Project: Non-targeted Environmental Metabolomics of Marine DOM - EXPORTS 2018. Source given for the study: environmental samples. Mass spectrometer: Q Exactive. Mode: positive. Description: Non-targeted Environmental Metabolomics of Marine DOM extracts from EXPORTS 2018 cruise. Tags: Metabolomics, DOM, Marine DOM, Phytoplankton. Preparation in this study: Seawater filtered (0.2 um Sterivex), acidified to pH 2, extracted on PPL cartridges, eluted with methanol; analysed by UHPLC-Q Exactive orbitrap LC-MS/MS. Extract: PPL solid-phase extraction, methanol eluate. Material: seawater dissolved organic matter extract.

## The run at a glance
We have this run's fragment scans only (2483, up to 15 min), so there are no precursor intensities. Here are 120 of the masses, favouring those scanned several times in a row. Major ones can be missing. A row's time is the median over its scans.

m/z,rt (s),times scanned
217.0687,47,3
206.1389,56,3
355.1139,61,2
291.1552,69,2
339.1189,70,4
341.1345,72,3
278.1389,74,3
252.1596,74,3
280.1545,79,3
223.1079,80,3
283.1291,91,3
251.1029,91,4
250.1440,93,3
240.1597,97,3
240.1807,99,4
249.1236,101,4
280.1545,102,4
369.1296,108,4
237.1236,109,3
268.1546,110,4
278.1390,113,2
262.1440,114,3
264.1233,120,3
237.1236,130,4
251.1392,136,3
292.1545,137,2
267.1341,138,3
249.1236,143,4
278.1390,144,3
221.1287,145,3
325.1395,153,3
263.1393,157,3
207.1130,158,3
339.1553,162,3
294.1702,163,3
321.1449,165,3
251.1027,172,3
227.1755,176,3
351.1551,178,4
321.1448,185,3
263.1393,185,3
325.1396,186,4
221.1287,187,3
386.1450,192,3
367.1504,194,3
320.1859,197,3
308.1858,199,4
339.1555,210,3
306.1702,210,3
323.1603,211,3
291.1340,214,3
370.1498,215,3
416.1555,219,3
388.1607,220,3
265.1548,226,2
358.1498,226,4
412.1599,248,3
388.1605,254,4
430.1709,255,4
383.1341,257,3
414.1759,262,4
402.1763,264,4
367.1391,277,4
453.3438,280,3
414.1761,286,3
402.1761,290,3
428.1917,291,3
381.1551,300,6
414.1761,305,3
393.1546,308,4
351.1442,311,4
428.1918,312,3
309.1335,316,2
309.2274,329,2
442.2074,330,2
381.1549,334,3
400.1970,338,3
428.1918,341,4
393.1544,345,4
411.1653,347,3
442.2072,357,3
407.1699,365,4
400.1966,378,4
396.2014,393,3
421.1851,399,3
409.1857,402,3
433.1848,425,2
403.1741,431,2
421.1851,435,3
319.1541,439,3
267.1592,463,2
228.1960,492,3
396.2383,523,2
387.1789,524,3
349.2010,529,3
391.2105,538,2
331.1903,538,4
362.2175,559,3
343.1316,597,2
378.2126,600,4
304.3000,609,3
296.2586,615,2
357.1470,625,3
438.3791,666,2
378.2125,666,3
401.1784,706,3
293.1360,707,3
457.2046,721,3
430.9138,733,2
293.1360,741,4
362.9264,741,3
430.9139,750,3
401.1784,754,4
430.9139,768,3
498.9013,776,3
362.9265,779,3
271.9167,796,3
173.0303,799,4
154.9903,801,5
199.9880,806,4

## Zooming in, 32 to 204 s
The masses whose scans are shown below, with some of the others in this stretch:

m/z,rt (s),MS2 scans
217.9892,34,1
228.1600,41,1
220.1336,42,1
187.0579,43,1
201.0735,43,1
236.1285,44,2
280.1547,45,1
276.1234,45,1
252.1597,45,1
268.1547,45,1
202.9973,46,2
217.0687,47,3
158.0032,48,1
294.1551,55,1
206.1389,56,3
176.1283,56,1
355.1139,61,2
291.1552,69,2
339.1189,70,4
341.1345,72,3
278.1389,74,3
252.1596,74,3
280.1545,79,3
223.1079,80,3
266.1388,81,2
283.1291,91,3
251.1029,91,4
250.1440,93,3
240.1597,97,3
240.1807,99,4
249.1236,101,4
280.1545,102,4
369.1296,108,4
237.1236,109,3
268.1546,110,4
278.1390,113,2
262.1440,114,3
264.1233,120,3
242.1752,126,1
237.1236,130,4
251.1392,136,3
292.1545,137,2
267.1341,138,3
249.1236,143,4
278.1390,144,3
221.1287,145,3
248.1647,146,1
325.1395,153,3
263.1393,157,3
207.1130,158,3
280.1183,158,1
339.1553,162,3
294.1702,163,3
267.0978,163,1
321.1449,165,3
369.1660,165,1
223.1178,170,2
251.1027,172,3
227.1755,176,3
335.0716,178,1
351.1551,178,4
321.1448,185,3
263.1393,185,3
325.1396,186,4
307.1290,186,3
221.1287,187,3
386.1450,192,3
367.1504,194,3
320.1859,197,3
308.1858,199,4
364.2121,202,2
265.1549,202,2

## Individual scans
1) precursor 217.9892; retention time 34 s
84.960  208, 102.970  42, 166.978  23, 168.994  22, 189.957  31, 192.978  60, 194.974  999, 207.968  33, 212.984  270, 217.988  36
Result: Reads as inorganic or metal-containing ion.

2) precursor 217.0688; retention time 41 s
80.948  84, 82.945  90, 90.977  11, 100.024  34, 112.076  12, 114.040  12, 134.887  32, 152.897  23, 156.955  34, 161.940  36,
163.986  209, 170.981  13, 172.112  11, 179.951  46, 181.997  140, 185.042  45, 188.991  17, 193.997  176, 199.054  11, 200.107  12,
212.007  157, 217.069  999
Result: Reads as inorganic or metal-containing ion. This scan alone may not settle the call.

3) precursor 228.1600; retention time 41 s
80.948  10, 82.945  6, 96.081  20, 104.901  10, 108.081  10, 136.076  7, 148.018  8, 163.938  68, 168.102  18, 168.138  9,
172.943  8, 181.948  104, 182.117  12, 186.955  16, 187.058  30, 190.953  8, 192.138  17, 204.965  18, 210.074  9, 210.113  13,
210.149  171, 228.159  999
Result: Tentative composition C12H22NO3+. This ion alone may not settle the call.

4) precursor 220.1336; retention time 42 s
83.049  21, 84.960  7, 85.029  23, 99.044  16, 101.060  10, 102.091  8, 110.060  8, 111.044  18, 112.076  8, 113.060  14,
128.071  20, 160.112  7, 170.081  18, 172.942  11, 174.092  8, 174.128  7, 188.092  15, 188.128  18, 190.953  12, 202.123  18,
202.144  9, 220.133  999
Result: Tentative composition C13H18NO2+.
Annotated peaks: 220.133 precursor | 202.123 C13H16NO+ (H2O lost) | 174.128 C12H16N+ (CH2O2 lost) | 174.092 C11H12NO+ (C2H6O lost) | 160.112 C11H14N+ (C2H4O2 lost) | 128.071 C6H10NO2+ (C7H8 lost) | 113.060 C6H9O2+ (C7H9N lost) | 112.076 C6H10NO+ (C7H8O lost) | 111.044 C6H7O2+ (C7H11N lost) | 110.060 C6H8NO+ (C7H10O lost) | 102.091 C5H12NO+ (C8H6O lost) | 101.060 C5H9O2+ (C8H9N lost) | 99.044 C5H7O2+ (C8H11N lost) | 85.029 C4H5O2+ (C9H13N lost) | 83.049 C5H7O+ (C8H11NO lost)

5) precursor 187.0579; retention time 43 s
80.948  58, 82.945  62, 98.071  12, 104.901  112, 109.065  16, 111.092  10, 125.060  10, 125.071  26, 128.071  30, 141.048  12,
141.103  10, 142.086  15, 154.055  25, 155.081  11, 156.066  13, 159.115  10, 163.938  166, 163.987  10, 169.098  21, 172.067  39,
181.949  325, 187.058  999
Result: Tentative composition C6H12NaO5+. This scan alone may not settle the call.

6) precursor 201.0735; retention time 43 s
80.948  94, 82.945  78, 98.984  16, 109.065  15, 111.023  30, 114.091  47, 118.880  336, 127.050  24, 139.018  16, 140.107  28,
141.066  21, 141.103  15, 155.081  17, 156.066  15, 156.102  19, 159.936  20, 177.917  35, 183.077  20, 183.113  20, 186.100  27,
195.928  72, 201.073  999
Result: Tentative composition C7H14NaO5+. The call may need more than this one scan.

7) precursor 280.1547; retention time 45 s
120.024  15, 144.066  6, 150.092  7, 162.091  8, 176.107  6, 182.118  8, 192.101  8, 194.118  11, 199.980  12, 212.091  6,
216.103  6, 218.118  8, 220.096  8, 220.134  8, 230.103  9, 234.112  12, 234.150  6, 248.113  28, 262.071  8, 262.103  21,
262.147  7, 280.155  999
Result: Tentative composition C15H22NO4+.
Annotated peaks: 280.155 precursor | 234.150 C14H20NO2+ (CH2O2 lost) | 234.112 C13H16NO3+ (C2H6O lost) | 220.134 C13H18NO2+ (C2H4O2 lost) | 220.096 C12H14NO3+ (C3H8O lost) | 218.118 C13H16NO2+ (C2H6O2 lost) | 216.103 C13H14NO2+ | 212.091 C10H14NO4+ (C5H8 lost) | 194.118 C11H16NO2+ (C4H6O2 lost) | 192.101 C11H14NO2+ (C4H8O2 lost) | 182.118 C10H16NO2+ (C5H6O2 lost) | 176.107 C11H14NO+ (C4H8O3 lost) | 162.091 C10H12NO+ (C5H10O3 lost) | 150.092 C9H12NO+ (C6H10O3 lost) | 144.066 C6H10NO3+ (C9H12O lost)

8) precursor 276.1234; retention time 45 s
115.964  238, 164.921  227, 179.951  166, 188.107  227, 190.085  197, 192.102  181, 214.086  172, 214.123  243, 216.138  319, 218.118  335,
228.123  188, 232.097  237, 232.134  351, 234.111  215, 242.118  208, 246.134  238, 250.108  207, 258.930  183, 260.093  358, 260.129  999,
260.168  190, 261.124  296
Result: Likely formula C15H17NO4 ([M+H]+, ion C15H18NO4+).
Annotated peaks: 260.093 C14H14NO4+ (CH4 lost) | 250.108 C13H16NO4+ (C2H2 lost) | 232.134 C14H18NO2+ (CO2 lost) | 232.097 C13H14NO3+ (C2H4O lost) | 218.118 C13H16NO2+ (C2H2O2 lost) | 214.123 C14H16NO+ (CH2O3 lost) | 214.086 C13H12NO2+ (C2H6O2 lost) | 192.102 C11H14NO2+ (C4H4O2 lost) | 188.107 C12H14NO+ (C3H4O3 lost)

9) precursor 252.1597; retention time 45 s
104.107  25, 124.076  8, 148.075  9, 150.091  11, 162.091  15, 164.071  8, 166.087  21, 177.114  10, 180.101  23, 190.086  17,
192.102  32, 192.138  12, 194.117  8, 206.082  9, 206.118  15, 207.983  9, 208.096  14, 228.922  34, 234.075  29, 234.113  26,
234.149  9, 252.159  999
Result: Tentative composition C14H22NO3+. This scan alone may not settle the call.
Annotated peaks: 252.159 precursor | 234.149 C14H20NO2+ (H2O lost) | 208.096 C11H14NO3+ (C3H8 lost) | 206.118 C12H16NO2+ (C2H6O lost) | 194.117 C11H16NO2+ (C3H6O lost) | 192.138 C12H18NO+ (C2H4O2 lost) | 192.102 C11H14NO2+ (C3H8O lost) | 190.086 C11H12NO2+ | 180.101 C10H14NO2+ (C4H8O lost) | 166.087 C9H12NO2+ (C5H10O lost) | 164.071 C9H10NO2+ (C5H12O lost) | 162.091 C10H12NO+ (C4H10O2 lost) | 150.091 C9H12NO+ (C5H10O2 lost) | 148.075 C9H10NO+ (C5H12O2 lost) | 124.076 C7H10NO+ (C7H12O2 lost) | 104.107 C5H14NO+ (C9H8O2 lost)

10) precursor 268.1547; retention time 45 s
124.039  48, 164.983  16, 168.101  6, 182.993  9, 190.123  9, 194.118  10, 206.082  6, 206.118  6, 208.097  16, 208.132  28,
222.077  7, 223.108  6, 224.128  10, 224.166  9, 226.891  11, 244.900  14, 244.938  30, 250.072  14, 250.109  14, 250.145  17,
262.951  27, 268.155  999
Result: The ion is C14H22NO4+. This scan alone may not settle the call.

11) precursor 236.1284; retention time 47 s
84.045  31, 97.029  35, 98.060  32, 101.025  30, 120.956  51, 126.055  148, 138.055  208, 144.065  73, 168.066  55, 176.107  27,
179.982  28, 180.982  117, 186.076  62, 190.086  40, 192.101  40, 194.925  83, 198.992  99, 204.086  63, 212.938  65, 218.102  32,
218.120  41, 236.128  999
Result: The ion is C13H18NO3+. This scan alone may not settle the call.

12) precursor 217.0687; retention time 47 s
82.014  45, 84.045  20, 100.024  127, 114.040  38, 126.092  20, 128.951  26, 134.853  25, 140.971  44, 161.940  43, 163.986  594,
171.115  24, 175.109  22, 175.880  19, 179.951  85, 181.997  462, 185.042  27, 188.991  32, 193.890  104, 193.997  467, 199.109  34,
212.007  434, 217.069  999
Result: Tentative composition C7H14NaO6+. This ion alone may not settle the call. Some main peaks are unassigned, so the spectrum may be mixed.

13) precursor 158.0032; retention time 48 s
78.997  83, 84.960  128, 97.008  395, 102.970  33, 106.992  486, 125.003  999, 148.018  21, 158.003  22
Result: Reads as calcium adduct ion (CaC6H4N3+).

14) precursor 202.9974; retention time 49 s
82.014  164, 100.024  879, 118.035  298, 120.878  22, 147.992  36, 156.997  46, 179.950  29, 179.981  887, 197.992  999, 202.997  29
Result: Reads as magnesium adduct ion (MgC4H7N2O4S+).

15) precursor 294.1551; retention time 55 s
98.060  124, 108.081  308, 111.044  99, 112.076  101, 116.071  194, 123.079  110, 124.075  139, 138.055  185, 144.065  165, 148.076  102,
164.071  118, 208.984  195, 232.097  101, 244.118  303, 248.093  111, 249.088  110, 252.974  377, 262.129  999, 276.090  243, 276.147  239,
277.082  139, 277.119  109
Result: Tentative composition C12H24NO7+.
Annotated peaks: 262.129 C11H20NO6+ (CH4O lost) | 244.118 C11H18NO5+ | 164.071 C9H10NO2+ | 148.076 C9H10NO+ | 144.065 C6H10NO3+ (C6H14O4 lost) | 138.055 C7H8NO2+ | 124.075 C7H10NO+ | 116.071 C5H10NO2+ (C7H14O5 lost) | 112.076 C6H10NO+ (C6H14O6 lost) | 111.044 C6H7O2+ | 108.081 C7H10N+ | 98.060 C5H8NO+ (C7H16O6 lost)

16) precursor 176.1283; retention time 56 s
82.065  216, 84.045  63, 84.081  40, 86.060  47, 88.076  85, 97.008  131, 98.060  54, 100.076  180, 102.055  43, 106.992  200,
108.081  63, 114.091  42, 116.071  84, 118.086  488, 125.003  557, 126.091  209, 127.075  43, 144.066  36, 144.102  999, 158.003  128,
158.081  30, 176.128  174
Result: Likely formula C8H17NO3 ([M+H]+, ion C8H18NO3+).
Annotated peaks: 176.128 precursor | 144.102 C7H14NO2+ (CH4O lost) | 127.075 C7H11O2+ | 126.091 C7H12NO+ | 118.086 C5H12NO2+ (C3H6O lost) | 116.071 C5H10NO2+ (C3H8O lost) | 114.091 C6H12NO+ (C2H6O2 lost) | 108.081 C7H10N+ | 102.055 C4H8NO2+ (C4H10O lost) | 100.076 C5H10NO+ (C3H8O2 lost) | 98.060 C5H8NO+ | 88.076 C4H10NO+ (C4H8O2 lost) | 86.060 C4H8NO+ (C4H10O2 lost) | 84.081 C5H10N+ (C3H8O3 lost) | 84.045 C4H6NO+ | 82.065 C5H8N+

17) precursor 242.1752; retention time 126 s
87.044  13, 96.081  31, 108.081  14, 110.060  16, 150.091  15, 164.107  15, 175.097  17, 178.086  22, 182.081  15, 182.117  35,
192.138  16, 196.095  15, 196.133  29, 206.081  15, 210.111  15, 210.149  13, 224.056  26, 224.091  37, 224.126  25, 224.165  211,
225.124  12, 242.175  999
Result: Likely formula C13H23NO3 ([M+H]+, ion C13H24NO3+).
Annotated peaks: 242.175 precursor | 224.165 C13H22NO2+ (H2O lost) | 210.149 C12H20NO2+ (CH4O lost) | 196.133 C11H18NO2+ (C2H6O lost) | 192.138 C12H18NO+ | 182.117 C10H16NO2+ (C3H8O lost) | 164.107 C10H14NO+ | 110.060 C6H8NO+ (C7H16O2 lost) | 108.081 C7H10N+ (C6H14O3 lost) | 96.081 C6H10N+ (C7H14O3 lost) | 87.044 C4H7O2+ (C9H17NO lost)

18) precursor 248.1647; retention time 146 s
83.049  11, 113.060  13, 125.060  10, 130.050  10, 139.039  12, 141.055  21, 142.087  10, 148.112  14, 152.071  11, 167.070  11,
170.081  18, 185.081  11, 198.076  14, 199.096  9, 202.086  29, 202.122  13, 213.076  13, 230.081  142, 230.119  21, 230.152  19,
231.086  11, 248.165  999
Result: Tentative composition C15H22NO2+. This ion alone may not settle the call.

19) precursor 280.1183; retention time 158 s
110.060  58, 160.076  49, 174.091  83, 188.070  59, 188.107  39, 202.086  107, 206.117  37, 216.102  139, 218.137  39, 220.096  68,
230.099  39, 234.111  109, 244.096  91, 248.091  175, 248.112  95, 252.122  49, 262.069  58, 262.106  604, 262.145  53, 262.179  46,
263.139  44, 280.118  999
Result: The ion is C14H18NO5+.

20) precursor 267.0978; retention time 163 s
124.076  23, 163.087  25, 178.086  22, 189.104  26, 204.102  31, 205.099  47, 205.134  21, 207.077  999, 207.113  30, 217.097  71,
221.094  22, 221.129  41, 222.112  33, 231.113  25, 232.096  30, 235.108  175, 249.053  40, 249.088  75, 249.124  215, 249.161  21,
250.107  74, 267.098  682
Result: Likely formula C12H14N2O5 ([M+H]+, ion C12H15N2O5+).
Annotated peaks: 267.098 precursor | 249.088 C12H13N2O4+ (H2O lost) | 207.077 C10H11N2O3+ (C2H4O2 lost)

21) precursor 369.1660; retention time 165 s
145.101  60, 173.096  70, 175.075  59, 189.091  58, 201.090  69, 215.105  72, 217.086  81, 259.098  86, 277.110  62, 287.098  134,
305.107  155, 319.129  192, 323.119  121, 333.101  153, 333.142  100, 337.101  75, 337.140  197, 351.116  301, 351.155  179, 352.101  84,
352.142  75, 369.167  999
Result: The ion is C17H25N2O7+. This scan alone may not settle the call.

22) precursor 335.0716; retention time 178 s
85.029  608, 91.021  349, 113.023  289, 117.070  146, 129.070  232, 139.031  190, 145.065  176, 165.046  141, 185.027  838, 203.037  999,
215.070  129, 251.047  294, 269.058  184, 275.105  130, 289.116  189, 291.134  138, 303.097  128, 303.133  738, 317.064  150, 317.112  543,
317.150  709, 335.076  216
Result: Reads as calcium adduct ion (CaC11H21NO6S+).

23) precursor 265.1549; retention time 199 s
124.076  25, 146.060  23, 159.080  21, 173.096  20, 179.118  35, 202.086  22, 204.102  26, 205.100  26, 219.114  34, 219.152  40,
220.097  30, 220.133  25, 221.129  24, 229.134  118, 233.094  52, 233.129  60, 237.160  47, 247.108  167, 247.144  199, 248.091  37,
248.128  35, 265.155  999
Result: Likely formula C14H20N2O3 ([M+H]+, ion C14H21N2O3+). This scan alone may not settle the call.
Annotated peaks: 265.155 precursor | 248.128 C14H18NO3+ (NH3 lost) | 247.144 C14H19N2O2+ (H2O lost) | 237.160 C13H21N2O2+ (CO lost) | 233.129 C13H17N2O2+ (CH4O lost) | 229.134 C14H17N2O+ (2 H2O lost) | 221.129 C12H17N2O2+ (C2H4O lost) | 220.133 C13H18NO2+ (CH3NO lost) | 220.097 C12H14NO3+ (C2H7N lost) | 219.114 C12H15N2O2+ (C2H6O lost) | 204.102 C12H14NO2+ (C2H7NO lost) | 202.086 C12H12NO2+ | 179.118 C10H15N2O+ (C4H6O2 lost) | 173.096 C12H13O+ (C2H8N2O2 lost) | 159.080 C11H11O+ (C3H10N2O2 lost) | 146.060 C9H8NO+ (C5H13NO2 lost) | 124.076 C7H10NO+ (C7H11NO2 lost)
Structure candidates for C14H20N2O3 [M+H]+, most likely first: 2-(5-aminopentanoylamino)-3-phenylpropanoic acid, NCCCCC(=O)NC(Cc1ccccc1)C(=O)O 17% | Valylphenylalanine, CC(C)C(N)C(=O)NC(Cc1ccccc1)C(=O)O 3% | Phenamide, CC(C)(N)CC(=O)NC(Cc1ccccc1)C(=O)O 3% | something else 77%

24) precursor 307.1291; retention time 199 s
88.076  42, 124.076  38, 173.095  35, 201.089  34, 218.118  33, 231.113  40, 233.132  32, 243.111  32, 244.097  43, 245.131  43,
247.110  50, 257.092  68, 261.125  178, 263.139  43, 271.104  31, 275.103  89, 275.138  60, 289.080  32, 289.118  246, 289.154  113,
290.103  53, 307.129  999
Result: Tentative composition C15H19N2O5+.
Annotated peaks: 307.129 precursor | 290.103 C15H16NO5+ (NH3 lost) | 289.118 C15H17N2O4+ (H2O lost) | 275.103 C14H15N2O4+ (CH4O lost) | 263.139 C14H19N2O3+ (CO2 lost) | 257.092 C14H13N2O3+ | 244.097 C14H14NO3+ (CH5NO2 lost) | 243.111 C11H17NO5+• | 231.113 C13H15N2O2+ (C2H4O3 lost) | 218.118 C13H16NO2+ (C2H3NO3 lost) | 173.095 C12H13O+ (C3H6N2O4 lost) | 124.076 C7H10NO+ (C8H9NO4 lost) | 88.076 C4H10NO+

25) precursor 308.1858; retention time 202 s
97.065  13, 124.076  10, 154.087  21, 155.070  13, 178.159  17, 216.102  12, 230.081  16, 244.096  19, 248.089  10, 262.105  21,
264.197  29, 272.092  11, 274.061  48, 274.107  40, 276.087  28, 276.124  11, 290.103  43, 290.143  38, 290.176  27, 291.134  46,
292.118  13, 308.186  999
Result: Tentative composition C17H26NO4+. This scan alone may not settle the call.

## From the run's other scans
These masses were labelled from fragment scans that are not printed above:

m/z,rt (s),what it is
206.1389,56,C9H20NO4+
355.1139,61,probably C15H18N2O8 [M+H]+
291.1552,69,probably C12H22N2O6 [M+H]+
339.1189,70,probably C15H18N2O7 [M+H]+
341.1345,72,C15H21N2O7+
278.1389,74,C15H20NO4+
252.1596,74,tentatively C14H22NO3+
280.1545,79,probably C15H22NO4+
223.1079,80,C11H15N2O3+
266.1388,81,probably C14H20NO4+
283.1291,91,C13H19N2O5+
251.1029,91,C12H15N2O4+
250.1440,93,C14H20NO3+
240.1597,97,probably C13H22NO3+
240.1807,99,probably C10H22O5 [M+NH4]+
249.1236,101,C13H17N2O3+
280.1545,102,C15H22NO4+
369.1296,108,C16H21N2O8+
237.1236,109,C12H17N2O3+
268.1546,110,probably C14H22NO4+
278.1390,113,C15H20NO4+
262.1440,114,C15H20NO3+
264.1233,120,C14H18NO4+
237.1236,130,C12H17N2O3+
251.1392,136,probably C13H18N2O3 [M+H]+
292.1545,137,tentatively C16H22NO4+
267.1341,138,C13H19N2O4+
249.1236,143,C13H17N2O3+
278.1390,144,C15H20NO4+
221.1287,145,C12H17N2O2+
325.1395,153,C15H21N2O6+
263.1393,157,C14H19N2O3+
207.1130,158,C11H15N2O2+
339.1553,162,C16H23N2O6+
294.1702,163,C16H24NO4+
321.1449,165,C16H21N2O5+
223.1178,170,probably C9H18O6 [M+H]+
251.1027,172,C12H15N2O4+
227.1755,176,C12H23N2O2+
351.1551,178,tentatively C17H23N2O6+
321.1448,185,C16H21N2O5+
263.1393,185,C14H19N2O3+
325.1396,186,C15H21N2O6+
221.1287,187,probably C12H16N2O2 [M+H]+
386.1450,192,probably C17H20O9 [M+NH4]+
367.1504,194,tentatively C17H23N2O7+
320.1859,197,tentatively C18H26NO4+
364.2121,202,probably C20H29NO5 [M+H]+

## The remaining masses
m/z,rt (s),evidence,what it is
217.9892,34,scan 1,probably an inorganic or metal-containing ion
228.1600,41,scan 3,tentatively C12H22NO3+
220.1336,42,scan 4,tentatively C13H18NO2+
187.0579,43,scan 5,tentatively C6H12NaO5+
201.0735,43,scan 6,tentatively C7H14NaO5+
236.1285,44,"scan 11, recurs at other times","probably C13H18NO3+ (perhaps background, or a peak's tail)"
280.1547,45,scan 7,tentatively C15H22NO4+
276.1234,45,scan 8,probably C15H17NO4 [M+H]+
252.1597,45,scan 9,tentatively C14H22NO3+
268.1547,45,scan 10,probably C14H22NO4+
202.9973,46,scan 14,probably a magnesium adduct ion
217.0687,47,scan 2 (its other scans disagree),probably an inorganic or metal-containing ion
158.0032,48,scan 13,probably a calcium adduct ion
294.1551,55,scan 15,tentatively C12H24NO7+
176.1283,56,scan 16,probably C8H17NO3 [M+H]+
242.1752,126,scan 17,probably C13H23NO3 [M+H]+
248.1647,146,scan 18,tentatively C15H22NO2+
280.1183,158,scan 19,probably C14H18NO5+
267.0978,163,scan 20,probably C12H14N2O5 [M+H]+
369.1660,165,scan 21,probably C17H25N2O7+
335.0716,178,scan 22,probably a calcium adduct ion
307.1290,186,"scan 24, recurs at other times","tentatively C15H19N2O5+ (perhaps background, or a peak's tail)"
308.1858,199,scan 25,tentatively C17H26NO4+
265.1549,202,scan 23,probably C14H20N2O3 [M+H]+